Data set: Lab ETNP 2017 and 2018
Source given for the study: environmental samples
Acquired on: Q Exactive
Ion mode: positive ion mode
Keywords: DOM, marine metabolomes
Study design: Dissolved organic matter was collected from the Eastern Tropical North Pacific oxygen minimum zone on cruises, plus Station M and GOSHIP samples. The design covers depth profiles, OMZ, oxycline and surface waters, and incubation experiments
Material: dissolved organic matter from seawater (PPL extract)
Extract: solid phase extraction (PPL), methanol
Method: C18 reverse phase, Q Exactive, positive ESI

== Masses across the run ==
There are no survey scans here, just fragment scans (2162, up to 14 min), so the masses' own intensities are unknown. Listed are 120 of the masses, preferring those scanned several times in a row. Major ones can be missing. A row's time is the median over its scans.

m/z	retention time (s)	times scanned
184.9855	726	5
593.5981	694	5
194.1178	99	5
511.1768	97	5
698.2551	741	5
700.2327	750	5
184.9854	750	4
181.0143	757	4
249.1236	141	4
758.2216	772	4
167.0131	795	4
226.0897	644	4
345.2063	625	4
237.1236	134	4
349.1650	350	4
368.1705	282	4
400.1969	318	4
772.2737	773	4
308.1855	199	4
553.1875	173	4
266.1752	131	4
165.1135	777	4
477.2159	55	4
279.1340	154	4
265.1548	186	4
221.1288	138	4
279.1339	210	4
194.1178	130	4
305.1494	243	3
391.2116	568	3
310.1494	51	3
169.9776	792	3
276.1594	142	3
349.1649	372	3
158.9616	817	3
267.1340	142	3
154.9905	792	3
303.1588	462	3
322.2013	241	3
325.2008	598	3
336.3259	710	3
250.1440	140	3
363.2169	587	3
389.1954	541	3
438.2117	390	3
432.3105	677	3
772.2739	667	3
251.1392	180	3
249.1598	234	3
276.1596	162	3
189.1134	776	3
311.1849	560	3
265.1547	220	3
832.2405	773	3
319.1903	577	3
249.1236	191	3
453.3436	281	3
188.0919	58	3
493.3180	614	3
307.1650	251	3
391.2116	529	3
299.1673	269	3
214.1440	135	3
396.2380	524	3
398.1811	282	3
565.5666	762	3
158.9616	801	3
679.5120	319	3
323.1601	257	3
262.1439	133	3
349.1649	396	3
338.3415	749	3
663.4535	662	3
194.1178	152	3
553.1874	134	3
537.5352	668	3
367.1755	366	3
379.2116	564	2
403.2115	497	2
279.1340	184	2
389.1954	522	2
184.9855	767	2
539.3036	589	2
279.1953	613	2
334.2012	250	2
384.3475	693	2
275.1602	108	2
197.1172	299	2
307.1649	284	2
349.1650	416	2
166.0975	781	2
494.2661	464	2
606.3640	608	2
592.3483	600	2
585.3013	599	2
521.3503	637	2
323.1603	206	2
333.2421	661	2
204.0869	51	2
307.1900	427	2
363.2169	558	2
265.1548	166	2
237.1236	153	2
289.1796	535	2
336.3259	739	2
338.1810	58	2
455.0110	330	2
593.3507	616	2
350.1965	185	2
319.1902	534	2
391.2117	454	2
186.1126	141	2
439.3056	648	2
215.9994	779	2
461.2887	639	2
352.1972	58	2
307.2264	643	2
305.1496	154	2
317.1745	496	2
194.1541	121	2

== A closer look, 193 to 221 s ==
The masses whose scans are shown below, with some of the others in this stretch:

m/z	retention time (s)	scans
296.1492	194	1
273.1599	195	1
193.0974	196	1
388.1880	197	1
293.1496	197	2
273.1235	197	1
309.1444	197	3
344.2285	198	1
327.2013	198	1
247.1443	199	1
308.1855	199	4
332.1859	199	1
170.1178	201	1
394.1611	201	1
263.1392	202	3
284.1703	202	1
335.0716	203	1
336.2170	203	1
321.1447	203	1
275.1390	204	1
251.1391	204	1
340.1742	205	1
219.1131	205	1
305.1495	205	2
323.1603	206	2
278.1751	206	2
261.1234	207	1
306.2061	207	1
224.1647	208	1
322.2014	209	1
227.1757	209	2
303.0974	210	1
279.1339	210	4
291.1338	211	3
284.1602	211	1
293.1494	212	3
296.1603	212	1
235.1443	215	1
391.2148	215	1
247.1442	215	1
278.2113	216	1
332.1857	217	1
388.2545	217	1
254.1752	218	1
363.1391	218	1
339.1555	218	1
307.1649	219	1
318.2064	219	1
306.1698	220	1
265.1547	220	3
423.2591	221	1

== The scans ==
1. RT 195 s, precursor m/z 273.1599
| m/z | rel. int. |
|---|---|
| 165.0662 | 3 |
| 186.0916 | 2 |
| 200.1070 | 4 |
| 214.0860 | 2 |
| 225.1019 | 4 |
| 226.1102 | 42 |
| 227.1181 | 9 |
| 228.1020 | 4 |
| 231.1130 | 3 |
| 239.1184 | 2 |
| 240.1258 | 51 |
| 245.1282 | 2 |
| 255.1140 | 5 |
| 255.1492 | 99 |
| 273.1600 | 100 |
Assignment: Ion formula C16H21N2O2+; adduct and structure open. Estimated probability 1.00.
Peaks: 226.1102 C14H14N2O+•; 227.1181 C14H15N2O+ loss of C2H6O; 240.1258 C15H16N2O+•; 255.1492 C16H19N2O+ loss of H2O; 273.1600 precursor

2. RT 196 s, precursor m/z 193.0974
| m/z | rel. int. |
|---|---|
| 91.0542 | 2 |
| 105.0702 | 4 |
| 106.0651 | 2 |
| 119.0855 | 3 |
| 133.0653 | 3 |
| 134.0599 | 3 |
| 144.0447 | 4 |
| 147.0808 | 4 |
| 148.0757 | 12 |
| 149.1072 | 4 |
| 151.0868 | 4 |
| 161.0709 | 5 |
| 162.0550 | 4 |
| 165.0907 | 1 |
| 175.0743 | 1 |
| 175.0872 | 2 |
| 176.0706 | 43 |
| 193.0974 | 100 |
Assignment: Ion formula C10H13N2O2+; adduct and structure open. Estimated probability 0.91.
Peaks: 91.0542 C7H7+; 105.0702 C8H9+ loss of C2H4N2O2; 106.0651 C7H8N+ loss of C3H5NO2; 119.0855 C9H11+ loss of CH2N2O2; 133.0653 C9H9O+ loss of CH4N2O; 134.0599 C8H8NO+ loss of C2H5NO; 144.0447 C9H6NO+; 148.0757 C9H10NO+ loss of CH3NO; 149.1072 C9H13N2+ loss of CO2; 151.0868 C8H11N2O+ loss of C2H2O; 161.0709 C9H9N2O+ loss of CH4O; 162.0550 C9H8NO2+ loss of CH5N; 175.0872 C10H11N2O+ loss of H2O; 176.0706 C10H10NO2+ loss of NH3; 193.0974 precursor

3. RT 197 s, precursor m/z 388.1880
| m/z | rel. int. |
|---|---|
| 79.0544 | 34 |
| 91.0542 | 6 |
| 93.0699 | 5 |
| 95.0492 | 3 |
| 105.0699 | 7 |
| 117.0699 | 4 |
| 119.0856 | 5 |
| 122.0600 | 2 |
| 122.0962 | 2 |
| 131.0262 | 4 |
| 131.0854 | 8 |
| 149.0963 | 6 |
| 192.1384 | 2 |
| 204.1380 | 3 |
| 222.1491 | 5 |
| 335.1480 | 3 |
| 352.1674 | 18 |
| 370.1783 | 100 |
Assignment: Precursor loses H2O to 370.1783, 2 H2O to 352.1674. Formula candidates: C18H31NO6P+ 0.70; C23H27NNaO3+ 0.10. If right, neutral C18H30NO6P, [M+H]+. Assuming C18H31NO6P+: assigned product ions: 370.1783 C18H29NO5P+, 352.1674 C18H27NO4P+, 222.1491 C13H20NO2+, 149.0963 C10H13O+, 131.0854 C10H11+, 119.0856 C9H11+, 105.0699 C8H9+, 93.0699 C7H9+, 91.0542 C7H7+, 79.0544 C6H7+.

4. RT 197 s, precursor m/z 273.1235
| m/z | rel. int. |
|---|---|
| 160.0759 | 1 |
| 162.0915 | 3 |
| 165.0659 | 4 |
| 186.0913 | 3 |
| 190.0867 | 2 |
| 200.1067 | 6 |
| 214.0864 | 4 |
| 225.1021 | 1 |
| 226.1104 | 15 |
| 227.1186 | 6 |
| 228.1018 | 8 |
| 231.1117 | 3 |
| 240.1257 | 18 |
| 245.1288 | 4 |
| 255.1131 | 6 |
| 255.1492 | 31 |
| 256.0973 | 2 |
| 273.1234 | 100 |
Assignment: Ion formula C15H17N2O3+; adduct and structure open. Estimated probability 0.99.
Peaks: 160.0759 C10H10NO+; 162.0915 C10H12NO+; 165.0659 C8H9N2O2+; 186.0913 C12H12NO+ loss of C3H5NO2; 190.0867 C11H12NO2+ loss of C4H5NO; 200.1067 C13H14NO+ loss of C2H3NO2; 214.0864 C13H12NO2+ loss of C2H5NO; 225.1021 C14H13N2O+ loss of CH4O2; 226.1104 C14H14N2O+•; 227.1186 C14H15N2O+ loss of CH2O2; 228.1018 C14H14NO2+ loss of CH3NO; 231.1117 C13H15N2O2+ loss of C2H2O; 245.1288 C14H17N2O2+ loss of CO; 255.1131 C15H15N2O2+ loss of H2O; 256.0973 C15H14NO3+ loss of NH3; 273.1234 precursor

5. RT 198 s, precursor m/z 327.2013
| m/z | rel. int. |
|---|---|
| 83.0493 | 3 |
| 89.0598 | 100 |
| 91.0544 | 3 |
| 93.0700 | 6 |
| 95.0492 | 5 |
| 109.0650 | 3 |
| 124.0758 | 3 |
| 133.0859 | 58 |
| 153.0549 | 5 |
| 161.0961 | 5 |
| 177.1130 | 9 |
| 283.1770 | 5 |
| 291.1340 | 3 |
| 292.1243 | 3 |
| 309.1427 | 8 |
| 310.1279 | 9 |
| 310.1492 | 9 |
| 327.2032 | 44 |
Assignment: Best structure, with high confidence: heptaethylene glycol, OCCOCCOCCOCCOCCOCCOCCO (C14H30O8, [M+H]+). Estimated probability 0.92. Likely class: Organooxygen compounds.
Peaks: 89.0598 C4H9O2+; 93.0700 C7H9+; 95.0492 C6H7O+; 153.0549 C8H9O3+; 161.0961 C11H13O+; 177.1130 C8H17O4+; 327.2032 precursor
Possible structures for C14H30O8 [M+H]+ (probability): heptaethylene glycol, OCCOCCOCCOCCOCCOCCOCCO, p=92%; not listed, p=8%

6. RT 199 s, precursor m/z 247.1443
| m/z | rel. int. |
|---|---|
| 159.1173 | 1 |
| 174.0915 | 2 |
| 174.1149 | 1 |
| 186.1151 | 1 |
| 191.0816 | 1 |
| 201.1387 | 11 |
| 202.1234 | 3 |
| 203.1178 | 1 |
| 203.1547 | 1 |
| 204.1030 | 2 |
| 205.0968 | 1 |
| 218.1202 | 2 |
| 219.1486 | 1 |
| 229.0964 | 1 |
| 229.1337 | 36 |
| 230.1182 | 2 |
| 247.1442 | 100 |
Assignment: Ion formula C14H19N2O2+; adduct and structure open. Estimated probability 0.99.
Peaks: 174.0915 C11H12NO+ loss of C3H7NO; 201.1387 C13H17N2+ loss of CH2O2; 202.1234 C13H16NO+ loss of CH3NO; 203.1547 C13H19N2+ loss of CO2; 229.1337 C14H17N2O+ loss of H2O; 230.1182 C14H16NO2+ loss of NH3; 247.1442 precursor

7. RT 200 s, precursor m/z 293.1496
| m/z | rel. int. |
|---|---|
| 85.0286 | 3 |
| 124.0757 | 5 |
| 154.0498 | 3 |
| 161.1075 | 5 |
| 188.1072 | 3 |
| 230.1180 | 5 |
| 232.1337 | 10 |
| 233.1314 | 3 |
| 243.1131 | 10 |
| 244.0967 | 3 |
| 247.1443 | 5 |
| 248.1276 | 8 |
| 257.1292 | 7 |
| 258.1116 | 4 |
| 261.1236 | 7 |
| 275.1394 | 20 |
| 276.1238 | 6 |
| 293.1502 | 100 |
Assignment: Ion formula C15H21N2O4+; adduct and structure open. Estimated probability 1.00.
Peaks: 85.0286 C4H5O2+; 124.0757 C7H10NO+; 154.0498 C7H8NO3+; 161.1075 C10H13N2+; 188.1072 C12H14NO+; 230.1180 C14H16NO2+ loss of CH5NO2; 232.1337 C14H18NO2+ loss of CH3NO2; 243.1131 C14H15N2O2+; 244.0967 C14H14NO3+; 247.1443 C14H19N2O2+ loss of CH2O2; 248.1276 C14H18NO3+ loss of CH3NO; 257.1292 C15H17N2O2+ loss of 2 H2O; 258.1116 C15H16NO3+ loss of H2O + NH3; 261.1236 C14H17N2O3+ loss of CH4O; 275.1394 C15H19N2O3+ loss of H2O; 276.1238 C15H18NO4+ loss of NH3; 293.1502 precursor
Possible structures for C15H20N2O4 [M+H]+ (probability): Bripiodionen, CC(C)C1OC(=C2C(=O)C(CC(N)=O)N=C2O)C=CC1C, p=8%; Epiderstatin, CC1CC(C)C(O)=NC1=CC(=O)CC1CC(=O)N=C(O)C1, p=4%; not listed, p=88%

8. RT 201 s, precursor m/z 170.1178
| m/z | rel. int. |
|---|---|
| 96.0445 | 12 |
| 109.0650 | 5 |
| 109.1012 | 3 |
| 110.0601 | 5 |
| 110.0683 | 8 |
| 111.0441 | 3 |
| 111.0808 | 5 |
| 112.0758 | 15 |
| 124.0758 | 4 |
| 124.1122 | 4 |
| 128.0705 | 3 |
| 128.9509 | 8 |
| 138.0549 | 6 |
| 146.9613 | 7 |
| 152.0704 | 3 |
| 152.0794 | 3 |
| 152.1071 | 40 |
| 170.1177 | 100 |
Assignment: C9H16NO2+; most likely C9H15NO2 as [M+H]+. No structure assigned. Estimated probability 0.85.
Peaks: 96.0445 C5H6NO+ loss of C4H10O; 109.0650 C7H9O+ loss of C2H7NO; 109.1012 C8H13+ loss of CH3NO2; 110.0601 C6H8NO+ loss of C3H8O; 111.0441 C6H7O2+ loss of C3H9N; 111.0808 C7H11O+ loss of C2H5NO; 112.0758 C6H10NO+ loss of C3H6O; 124.0758 C7H10NO+ loss of C2H6O; 124.1122 C8H14N+ loss of CH2O2; 128.0705 C6H10NO2+ loss of C3H6; 152.1071 C9H14NO+ loss of H2O; 170.1177 precursor

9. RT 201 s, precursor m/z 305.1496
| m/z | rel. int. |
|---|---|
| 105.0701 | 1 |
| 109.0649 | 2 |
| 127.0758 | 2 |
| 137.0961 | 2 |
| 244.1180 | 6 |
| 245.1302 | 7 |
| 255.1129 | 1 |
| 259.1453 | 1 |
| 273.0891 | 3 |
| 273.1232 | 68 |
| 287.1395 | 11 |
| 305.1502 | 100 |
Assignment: Ion formula C16H21N2O4+; adduct and structure open. Estimated probability 1.00.
Peaks: 273.1232 C15H17N2O3+ loss of CH4O; 287.1395 C16H19N2O3+ loss of H2O; 305.1502 precursor

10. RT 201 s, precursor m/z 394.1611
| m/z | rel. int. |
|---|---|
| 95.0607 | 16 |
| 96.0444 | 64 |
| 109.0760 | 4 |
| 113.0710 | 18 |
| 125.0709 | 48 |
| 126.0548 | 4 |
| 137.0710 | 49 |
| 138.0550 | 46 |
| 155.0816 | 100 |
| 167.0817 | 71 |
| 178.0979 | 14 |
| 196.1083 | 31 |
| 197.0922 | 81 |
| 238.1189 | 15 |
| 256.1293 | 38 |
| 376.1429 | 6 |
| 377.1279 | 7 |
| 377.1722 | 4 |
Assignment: Tentative composition C18H24N3O7+. Estimated probability 0.60.
Peaks: 95.0607 C5H7N2+; 96.0444 C5H6NO+; 109.0760 C6H9N2+; 113.0710 C5H9N2O+; 125.0709 C6H9N2O+; 126.0548 C6H8NO2+; 137.0710 C7H9N2O+; 138.0550 C7H8NO2+; 155.0816 C7H11N2O2+; 167.0817 C8H11N2O2+; 178.0979 C9H12N3O+; 196.1083 C9H14N3O2+; 197.0922 C9H13N2O3+; 238.1189 C11H16N3O3+; 256.1293 C11H18N3O4+

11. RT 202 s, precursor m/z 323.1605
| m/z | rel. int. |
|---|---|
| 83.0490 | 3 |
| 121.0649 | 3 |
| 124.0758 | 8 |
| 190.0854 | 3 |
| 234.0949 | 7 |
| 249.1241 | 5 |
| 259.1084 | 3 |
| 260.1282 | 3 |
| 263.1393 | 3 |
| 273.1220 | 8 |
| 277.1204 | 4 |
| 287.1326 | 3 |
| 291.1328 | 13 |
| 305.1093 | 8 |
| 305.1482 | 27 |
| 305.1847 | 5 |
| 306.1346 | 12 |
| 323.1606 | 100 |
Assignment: Tentative composition C16H23N2O5+. Estimated probability 0.75.
Peaks: 83.0490 C5H7O+; 121.0649 C8H9O+; 124.0758 C7H10NO+; 190.0854 C11H12NO2+; 249.1241 C13H17N2O3+ loss of C3H6O2; 259.1084 C14H15N2O3+; 260.1282 C15H18NO3+ loss of CH5NO2; 263.1393 C14H19N2O3+ loss of C2H4O2; 273.1220 C15H17N2O3+; 291.1328 C15H19N2O4+ loss of CH4O; 305.1482 C16H21N2O4+ loss of H2O; 306.1346 C16H20NO5+ loss of NH3; 323.1606 precursor

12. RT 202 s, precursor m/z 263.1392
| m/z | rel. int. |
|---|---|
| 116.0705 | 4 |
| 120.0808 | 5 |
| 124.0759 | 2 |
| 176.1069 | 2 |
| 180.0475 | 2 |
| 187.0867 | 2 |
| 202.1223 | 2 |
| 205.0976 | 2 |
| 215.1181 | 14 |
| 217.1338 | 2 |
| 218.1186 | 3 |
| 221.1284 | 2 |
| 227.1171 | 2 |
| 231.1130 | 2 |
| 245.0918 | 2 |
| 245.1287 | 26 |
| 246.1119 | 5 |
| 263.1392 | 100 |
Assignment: Ion formula C14H19N2O3+; adduct and structure open. Estimated probability 0.99.
Peaks: 116.0705 C5H10NO2+; 120.0808 C8H10N+; 124.0759 C7H10NO+; 176.1069 C11H14NO+ loss of C3H5NO2; 187.0867 C11H11N2O+ loss of C3H8O2; 202.1223 C13H16NO+ loss of CH3NO2; 205.0976 C11H13N2O2+ loss of C3H6O; 215.1181 C13H15N2O+ loss of CH4O2; 217.1338 C13H17N2O+ loss of CH2O2; 218.1186 C13H16NO2+ loss of CH3NO; 221.1284 C12H17N2O2+ loss of C2H2O; 227.1171 C14H15N2O+ loss of 2 H2O; 231.1130 C13H15N2O2+ loss of CH4O; 245.1287 C14H17N2O2+ loss of H2O; 246.1119 C14H16NO3+ loss of NH3; 263.1392 precursor

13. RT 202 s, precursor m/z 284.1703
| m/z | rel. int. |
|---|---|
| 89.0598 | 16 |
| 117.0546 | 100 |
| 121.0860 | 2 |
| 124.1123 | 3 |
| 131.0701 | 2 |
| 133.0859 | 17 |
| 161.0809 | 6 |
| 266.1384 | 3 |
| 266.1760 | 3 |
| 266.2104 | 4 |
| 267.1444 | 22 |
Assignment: [M+NH4]+ of C11H22O7; best candidate, uncertain: COC(=O)COCCOCCOCCOCCO. Estimated probability 0.69.
Peaks: 89.0598 C4H9O2+; 117.0546 C5H9O3+; 267.1444 C11H23O7+ loss of NH3
Possible structures for C11H22O7 [M+NH4]+ (probability): COC(=O)COCCOCCOCCOCCO, p=69%; not listed, p=31%

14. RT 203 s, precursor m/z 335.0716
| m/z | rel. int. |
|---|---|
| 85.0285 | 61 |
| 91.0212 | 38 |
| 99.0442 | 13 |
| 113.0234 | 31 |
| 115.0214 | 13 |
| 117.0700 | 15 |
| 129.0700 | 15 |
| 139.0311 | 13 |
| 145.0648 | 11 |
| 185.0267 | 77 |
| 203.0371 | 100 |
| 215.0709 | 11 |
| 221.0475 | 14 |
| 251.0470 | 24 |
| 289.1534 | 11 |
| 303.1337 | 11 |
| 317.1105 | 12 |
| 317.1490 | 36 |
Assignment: Reads as calcium adduct ion (CaC11H21NO6S+). Estimated probability 0.54.

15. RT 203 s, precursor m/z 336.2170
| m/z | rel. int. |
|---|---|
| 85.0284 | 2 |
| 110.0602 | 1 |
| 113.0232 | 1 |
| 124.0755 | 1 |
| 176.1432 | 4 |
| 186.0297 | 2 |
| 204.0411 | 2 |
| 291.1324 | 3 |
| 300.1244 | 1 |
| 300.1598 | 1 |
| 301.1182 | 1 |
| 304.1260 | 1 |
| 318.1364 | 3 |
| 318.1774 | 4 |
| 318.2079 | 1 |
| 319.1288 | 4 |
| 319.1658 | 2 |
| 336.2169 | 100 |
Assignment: Tentative composition C19H30NO4+.

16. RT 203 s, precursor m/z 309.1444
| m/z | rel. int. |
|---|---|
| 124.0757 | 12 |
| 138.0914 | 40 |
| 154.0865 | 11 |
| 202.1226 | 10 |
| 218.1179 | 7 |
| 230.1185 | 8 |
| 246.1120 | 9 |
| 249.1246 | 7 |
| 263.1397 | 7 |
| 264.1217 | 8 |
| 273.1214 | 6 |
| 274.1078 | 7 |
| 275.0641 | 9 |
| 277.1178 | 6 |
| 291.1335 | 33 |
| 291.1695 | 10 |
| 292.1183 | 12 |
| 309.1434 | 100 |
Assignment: Ion formula C15H21N2O5+; adduct and structure open. Estimated probability 0.99.
Peaks: 124.0757 C7H10NO+; 138.0914 C8H12NO+; 154.0865 C8H12NO2+; 202.1226 C13H16NO+; 218.1179 C13H16NO2+ loss of C2H5NO3; 230.1185 C14H16NO2+ loss of CH5NO3; 246.1120 C14H16NO3+ loss of CH5NO2; 249.1246 C13H17N2O3+ loss of C2H4O2; 263.1397 C14H19N2O3+ loss of CH2O2; 264.1217 C14H18NO4+ loss of CH3NO; 274.1078 C15H16NO4+ loss of H2O + NH3; 277.1178 C14H17N2O4+ loss of CH4O; 291.1335 C15H19N2O4+ loss of H2O; 292.1183 C15H18NO5+ loss of NH3; 309.1434 precursor

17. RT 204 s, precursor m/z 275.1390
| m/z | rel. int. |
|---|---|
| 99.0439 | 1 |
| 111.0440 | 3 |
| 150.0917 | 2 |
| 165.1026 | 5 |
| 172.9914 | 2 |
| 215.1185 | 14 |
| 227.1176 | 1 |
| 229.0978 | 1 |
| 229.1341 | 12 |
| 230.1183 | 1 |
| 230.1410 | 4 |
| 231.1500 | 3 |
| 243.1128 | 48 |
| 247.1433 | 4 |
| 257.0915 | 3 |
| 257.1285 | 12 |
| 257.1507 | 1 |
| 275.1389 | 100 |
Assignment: Ion formula C15H19N2O3+; adduct and structure open. Estimated probability 0.99.
Peaks: 111.0440 C6H7O2+; 150.0917 C9H12NO+; 165.1026 C9H13N2O+; 215.1185 C13H15N2O+ loss of C2H4O2; 229.1341 C14H17N2O+ loss of CH2O2; 231.1500 C14H19N2O+ loss of CO2; 243.1128 C14H15N2O2+ loss of CH4O; 247.1433 C14H19N2O2+ loss of CO; 257.1285 C15H17N2O2+ loss of H2O; 275.1389 precursor

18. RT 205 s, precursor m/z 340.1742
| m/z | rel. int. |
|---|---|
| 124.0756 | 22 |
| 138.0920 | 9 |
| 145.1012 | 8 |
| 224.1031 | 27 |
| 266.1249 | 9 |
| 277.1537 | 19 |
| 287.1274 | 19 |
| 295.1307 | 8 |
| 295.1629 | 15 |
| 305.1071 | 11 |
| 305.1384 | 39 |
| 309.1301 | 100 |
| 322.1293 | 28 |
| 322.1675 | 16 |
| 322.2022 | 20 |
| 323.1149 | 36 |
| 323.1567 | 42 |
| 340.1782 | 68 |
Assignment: By mass alone: 138.0920 C8H12NO+, 124.0756 C7H10NO+.

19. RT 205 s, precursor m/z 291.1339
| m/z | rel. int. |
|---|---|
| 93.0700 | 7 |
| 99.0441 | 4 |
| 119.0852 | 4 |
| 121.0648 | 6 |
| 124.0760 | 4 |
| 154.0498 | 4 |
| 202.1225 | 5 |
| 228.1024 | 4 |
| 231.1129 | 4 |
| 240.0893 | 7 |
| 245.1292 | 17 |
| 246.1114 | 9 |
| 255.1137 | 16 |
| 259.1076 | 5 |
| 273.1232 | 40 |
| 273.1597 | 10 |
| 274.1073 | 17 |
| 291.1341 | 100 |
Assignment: Ion formula C15H19N2O4+; adduct and structure open. Estimated probability 1.00.
Peaks: 93.0700 C7H9+; 99.0441 C5H7O2+; 119.0852 C9H11+; 121.0648 C8H9O+; 124.0760 C7H10NO+; 154.0498 C7H8NO3+; 202.1225 C13H16NO+ loss of C2H3NO3; 228.1024 C14H14NO2+ loss of CH5NO2; 231.1129 C13H15N2O2+ loss of C2H4O2; 240.0893 C14H12N2O2+•; 245.1292 C14H17N2O2+ loss of CH2O2; 246.1114 C14H16NO3+ loss of CH3NO; 255.1137 C15H15N2O2+ loss of 2 H2O; 259.1076 C14H15N2O3+ loss of CH4O; 273.1232 C15H17N2O3+ loss of H2O; 274.1073 C15H16NO4+ loss of NH3; 291.1341 precursor

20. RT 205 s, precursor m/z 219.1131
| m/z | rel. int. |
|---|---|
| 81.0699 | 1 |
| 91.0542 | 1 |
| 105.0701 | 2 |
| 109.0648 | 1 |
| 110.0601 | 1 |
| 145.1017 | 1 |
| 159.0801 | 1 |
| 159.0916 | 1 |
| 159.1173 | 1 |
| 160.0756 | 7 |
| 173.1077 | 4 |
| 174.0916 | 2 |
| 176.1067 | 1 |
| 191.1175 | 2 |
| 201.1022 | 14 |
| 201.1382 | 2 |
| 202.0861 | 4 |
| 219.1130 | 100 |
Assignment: Ion formula C12H15N2O2+; adduct and structure open. Estimated probability 0.97.
Peaks: 81.0699 C6H9+; 91.0542 C7H7+; 105.0701 C8H9+; 109.0648 C7H9O+; 110.0601 C6H8NO+; 159.0801 C11H11O+ loss of CH4N2O; 159.0916 C10H11N2+ loss of C2H4O2; 160.0756 C10H10NO+ loss of C2H5NO; 173.1077 C11H13N2+ loss of CH2O2; 174.0916 C11H12NO+ loss of CH3NO; 176.1067 C11H14NO+ loss of HNCO; 191.1175 C11H15N2O+ loss of CO; 201.1022 C12H13N2O+ loss of H2O; 202.0861 C12H12NO2+ loss of NH3; 219.1130 precursor

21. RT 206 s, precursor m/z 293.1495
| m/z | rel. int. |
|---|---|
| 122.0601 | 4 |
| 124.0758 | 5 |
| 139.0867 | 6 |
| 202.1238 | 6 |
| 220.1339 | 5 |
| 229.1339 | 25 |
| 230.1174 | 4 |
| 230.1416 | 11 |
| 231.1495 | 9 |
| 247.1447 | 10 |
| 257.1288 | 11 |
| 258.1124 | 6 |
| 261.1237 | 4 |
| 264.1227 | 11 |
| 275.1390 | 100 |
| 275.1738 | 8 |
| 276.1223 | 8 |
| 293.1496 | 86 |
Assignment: Ion formula C15H21N2O4+; adduct and structure open. Estimated probability 1.00.
Peaks: 122.0601 C7H8NO+; 124.0758 C7H10NO+; 139.0867 C7H11N2O+; 220.1339 C13H18NO2+ loss of C2H3NO2; 229.1339 C14H17N2O+ loss of CH2O2 + H2O; 230.1416 C14H18N2O+•; 231.1495 C14H19N2O+ loss of CH2O3; 247.1447 C14H19N2O2+ loss of CH2O2; 257.1288 C15H17N2O2+ loss of 2 H2O; 258.1124 C15H16NO3+ loss of H2O + NH3; 264.1227 C14H18NO4+ loss of CH3N; 275.1390 C15H19N2O3+ loss of H2O; 276.1223 C15H18NO4+ loss of NH3; 293.1496 precursor

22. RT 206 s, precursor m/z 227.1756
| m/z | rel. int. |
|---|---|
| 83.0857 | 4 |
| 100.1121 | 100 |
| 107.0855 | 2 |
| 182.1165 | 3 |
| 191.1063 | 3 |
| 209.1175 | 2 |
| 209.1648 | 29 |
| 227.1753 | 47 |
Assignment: Ion formula C12H23N2O2+; adduct and structure open. Estimated probability 1.00.
Peaks: 83.0857 C6H11+; 100.1121 C6H14N+; 209.1648 C12H21N2O+ loss of H2O; 227.1753 precursor

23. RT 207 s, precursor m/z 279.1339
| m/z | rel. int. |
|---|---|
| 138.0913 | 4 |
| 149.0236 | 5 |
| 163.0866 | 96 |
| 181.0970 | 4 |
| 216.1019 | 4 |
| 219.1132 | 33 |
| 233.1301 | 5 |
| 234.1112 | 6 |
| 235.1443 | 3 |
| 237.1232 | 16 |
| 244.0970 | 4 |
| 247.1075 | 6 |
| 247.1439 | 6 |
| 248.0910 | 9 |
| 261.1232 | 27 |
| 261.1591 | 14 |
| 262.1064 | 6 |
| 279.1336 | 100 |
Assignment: Tentative composition C14H19N2O4+. Estimated probability 0.89.
Peaks: 138.0913 C8H12NO+; 149.0236 C8H5O3+; 163.0866 C9H11N2O+; 181.0970 C9H13N2O2+ loss of C5H6O2; 216.1019 C13H14NO2+ loss of CH5NO2; 219.1132 C12H15N2O2+ loss of C2H4O2; 237.1232 C12H17N2O3+ loss of C2H2O; 244.0970 C14H14NO3+ loss of H2O + NH3; 247.1075 C13H15N2O3+ loss of CH4O; 248.0910 C13H14NO4+ loss of CH5N; 261.1232 C14H17N2O3+ loss of H2O; 262.1064 C14H16NO4+ loss of NH3; 279.1336 precursor

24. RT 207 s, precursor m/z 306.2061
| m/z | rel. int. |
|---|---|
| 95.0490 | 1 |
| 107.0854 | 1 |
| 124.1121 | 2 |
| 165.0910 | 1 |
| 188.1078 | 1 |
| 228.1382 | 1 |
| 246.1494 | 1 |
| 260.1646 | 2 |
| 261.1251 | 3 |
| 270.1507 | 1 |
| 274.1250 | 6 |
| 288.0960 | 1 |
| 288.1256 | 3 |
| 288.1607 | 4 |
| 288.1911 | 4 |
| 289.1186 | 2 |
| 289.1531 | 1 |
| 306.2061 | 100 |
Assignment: Tentative composition C18H28NO3+.

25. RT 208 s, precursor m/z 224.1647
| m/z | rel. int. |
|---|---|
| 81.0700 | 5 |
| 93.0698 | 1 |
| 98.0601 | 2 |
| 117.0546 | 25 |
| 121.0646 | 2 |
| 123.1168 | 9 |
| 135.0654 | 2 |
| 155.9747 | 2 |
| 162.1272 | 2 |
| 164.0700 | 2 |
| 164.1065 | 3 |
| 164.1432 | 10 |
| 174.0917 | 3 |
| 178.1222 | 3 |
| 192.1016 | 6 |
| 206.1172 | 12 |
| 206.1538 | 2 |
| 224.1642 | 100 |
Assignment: Tentative composition C13H22NO2+.

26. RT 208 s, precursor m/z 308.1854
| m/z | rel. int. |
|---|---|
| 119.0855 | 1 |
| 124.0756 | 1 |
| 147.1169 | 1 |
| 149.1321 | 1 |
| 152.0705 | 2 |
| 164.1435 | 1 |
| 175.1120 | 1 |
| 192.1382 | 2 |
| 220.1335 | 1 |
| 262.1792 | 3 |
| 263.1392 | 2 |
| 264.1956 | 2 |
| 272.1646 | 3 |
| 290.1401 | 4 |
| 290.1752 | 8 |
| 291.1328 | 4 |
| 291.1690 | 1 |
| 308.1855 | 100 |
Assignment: Tentative composition C17H26NO4+. Estimated probability 0.87.
Peaks: 119.0855 C9H11+; 124.0756 C7H10NO+; 147.1169 C11H15+; 149.1321 C11H17+; 152.0705 C8H10NO2+; 164.1435 C11H18N+; 175.1120 C12H15O+; 192.1382 C12H18NO+; 220.1335 C13H18NO2+ loss of C4H8O2; 262.1792 C16H24NO2+ loss of CH2O2; 264.1956 C16H26NO2+ loss of CO2; 272.1646 C17H22NO2+ loss of 2 H2O; 290.1752 C17H24NO3+ loss of H2O; 308.1855 precursor
Possible structures for C17H25NO4 [M+H]+ (probability): CCC1C2OC(=O)C(C)C2C23CCN4CCCCC1(O2)C43O, p=32%; CCC1C2C(CCCN3C(=O)CCC23)OC12CC(C)C(=O)O2, p=6%; CC1CC(C2CCC3C4C(CCCN23)OC(=O)C4C)OC1=O, p=3%; not listed, p=59%

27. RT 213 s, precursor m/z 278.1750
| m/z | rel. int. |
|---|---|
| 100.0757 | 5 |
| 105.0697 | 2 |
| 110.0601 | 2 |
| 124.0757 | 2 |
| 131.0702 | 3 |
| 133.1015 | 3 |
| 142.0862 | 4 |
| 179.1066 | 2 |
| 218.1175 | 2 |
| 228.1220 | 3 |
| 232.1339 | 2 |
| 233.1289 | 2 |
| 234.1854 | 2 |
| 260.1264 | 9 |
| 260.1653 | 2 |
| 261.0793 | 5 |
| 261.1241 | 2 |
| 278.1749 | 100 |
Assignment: Ion formula C16H24NO3+; adduct and structure open. Estimated probability 0.99.
Peaks: 100.0757 C5H10NO+; 105.0697 C8H9+; 110.0601 C6H8NO+; 124.0757 C7H10NO+; 131.0702 C6H11O3+; 142.0862 C7H12NO2+; 179.1066 C11H15O2+ loss of C5H9NO; 218.1175 C13H16NO2+ loss of C3H8O; 232.1339 C14H18NO2+ loss of C2H6O; 234.1854 C15H24NO+ loss of CO2; 260.1653 C16H22NO2+ loss of H2O; 278.1749 precursor

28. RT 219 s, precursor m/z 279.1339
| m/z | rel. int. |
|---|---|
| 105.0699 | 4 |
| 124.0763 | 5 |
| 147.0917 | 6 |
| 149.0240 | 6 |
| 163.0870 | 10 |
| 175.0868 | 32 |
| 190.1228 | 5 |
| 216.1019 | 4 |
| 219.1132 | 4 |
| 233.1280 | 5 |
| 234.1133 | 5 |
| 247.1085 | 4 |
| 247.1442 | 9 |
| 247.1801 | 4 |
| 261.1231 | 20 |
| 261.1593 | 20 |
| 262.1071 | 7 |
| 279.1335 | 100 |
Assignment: C14H19N2O4+; most likely C14H18N2O4 as [M+H]+. No structure assigned. Estimated probability 0.75.
Peaks: 105.0699 C8H9+; 124.0763 C7H10NO+; 147.0917 C9H11N2+; 149.0240 C8H5O3+; 163.0870 C9H11N2O+; 175.0868 C10H11N2O+; 190.1228 C12H16NO+ loss of C2H3NO3; 216.1019 C13H14NO2+ loss of CH5NO2; 219.1132 C12H15N2O2+ loss of C2H4O2; 233.1280 C13H17N2O2+ loss of CH2O2; 234.1133 C13H16NO3+ loss of CH3NO; 247.1085 C13H15N2O3+ loss of CH4O; 261.1231 C14H17N2O3+ loss of H2O; 262.1071 C14H16NO4+ loss of NH3; 279.1335 precursor

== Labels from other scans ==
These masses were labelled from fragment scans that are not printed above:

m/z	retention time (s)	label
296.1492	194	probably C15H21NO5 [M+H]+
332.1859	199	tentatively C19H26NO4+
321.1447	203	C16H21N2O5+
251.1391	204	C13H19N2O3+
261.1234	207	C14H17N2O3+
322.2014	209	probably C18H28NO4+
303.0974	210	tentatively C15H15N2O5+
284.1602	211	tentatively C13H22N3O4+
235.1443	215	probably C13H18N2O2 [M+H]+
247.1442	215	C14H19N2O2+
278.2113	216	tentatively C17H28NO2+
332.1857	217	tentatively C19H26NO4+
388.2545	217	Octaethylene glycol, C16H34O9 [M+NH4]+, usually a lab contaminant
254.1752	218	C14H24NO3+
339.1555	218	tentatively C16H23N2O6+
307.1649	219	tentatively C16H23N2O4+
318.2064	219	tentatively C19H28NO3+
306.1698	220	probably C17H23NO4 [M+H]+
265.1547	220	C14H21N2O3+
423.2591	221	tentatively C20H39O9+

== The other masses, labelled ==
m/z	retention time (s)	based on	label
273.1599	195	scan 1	C16H21N2O2+
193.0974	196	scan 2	C10H13N2O2+
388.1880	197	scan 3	unlabelled
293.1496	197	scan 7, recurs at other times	C15H21N2O4+ (perhaps background, or a peak's tail)
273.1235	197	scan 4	C15H17N2O3+
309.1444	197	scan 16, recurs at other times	C15H21N2O5+ (perhaps background, or a peak's tail)
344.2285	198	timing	probably [M+NH4]+ of the molecule that gives 327.2013 (heptaethylene glycol), usually a lab contaminant
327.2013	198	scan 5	heptaethylene glycol, C14H30O8 [M+H]+, usually a lab contaminant
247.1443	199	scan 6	C14H19N2O2+
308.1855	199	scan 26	tentatively C17H26NO4+
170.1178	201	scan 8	probably C9H15NO2 [M+H]+
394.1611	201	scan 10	tentatively C18H24N3O7+
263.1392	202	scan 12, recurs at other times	C14H19N2O3+ (perhaps background, or a peak's tail)
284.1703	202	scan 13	tentatively COC(=O)COCCOCCOCCOCCO, C11H22O7 [M+NH4]+, usually a lab contaminant
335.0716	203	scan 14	probably a calcium adduct ion
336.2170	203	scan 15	tentatively C19H30NO4+
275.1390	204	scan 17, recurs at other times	C15H19N2O3+ (perhaps background, or a peak's tail)
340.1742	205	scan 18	unlabelled
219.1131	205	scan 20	C12H15N2O2+
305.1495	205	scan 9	C16H21N2O4+
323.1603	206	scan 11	tentatively C16H23N2O5+
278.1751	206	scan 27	C16H24NO3+
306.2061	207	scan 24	tentatively C18H28NO3+
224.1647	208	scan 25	tentatively C13H22NO2+
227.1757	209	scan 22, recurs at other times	C12H23N2O2+ (perhaps background, or a peak's tail)
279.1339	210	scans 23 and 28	probably C14H18N2O4 [M+H]+
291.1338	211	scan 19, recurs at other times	C15H19N2O4+ (perhaps background, or a peak's tail)
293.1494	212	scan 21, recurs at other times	C15H21N2O4+ (perhaps background, or a peak's tail)
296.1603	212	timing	probably [M+NH4]+ of the molecule that gives 279.1339 (C14H18N2O4)
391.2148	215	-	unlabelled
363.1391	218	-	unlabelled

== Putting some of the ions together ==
- At 198 s, 2 masses probably come from one molecule, heptaethylene glycol (C14H30O8), usually a lab contaminant: 327.2013 [M+H]+ and 344.2285 [M+NH4]+.
- At 210 s, 2 masses probably come from one molecule, C14H18N2O4: 279.1339 [M+H]+ and 296.1603 [M+NH4]+.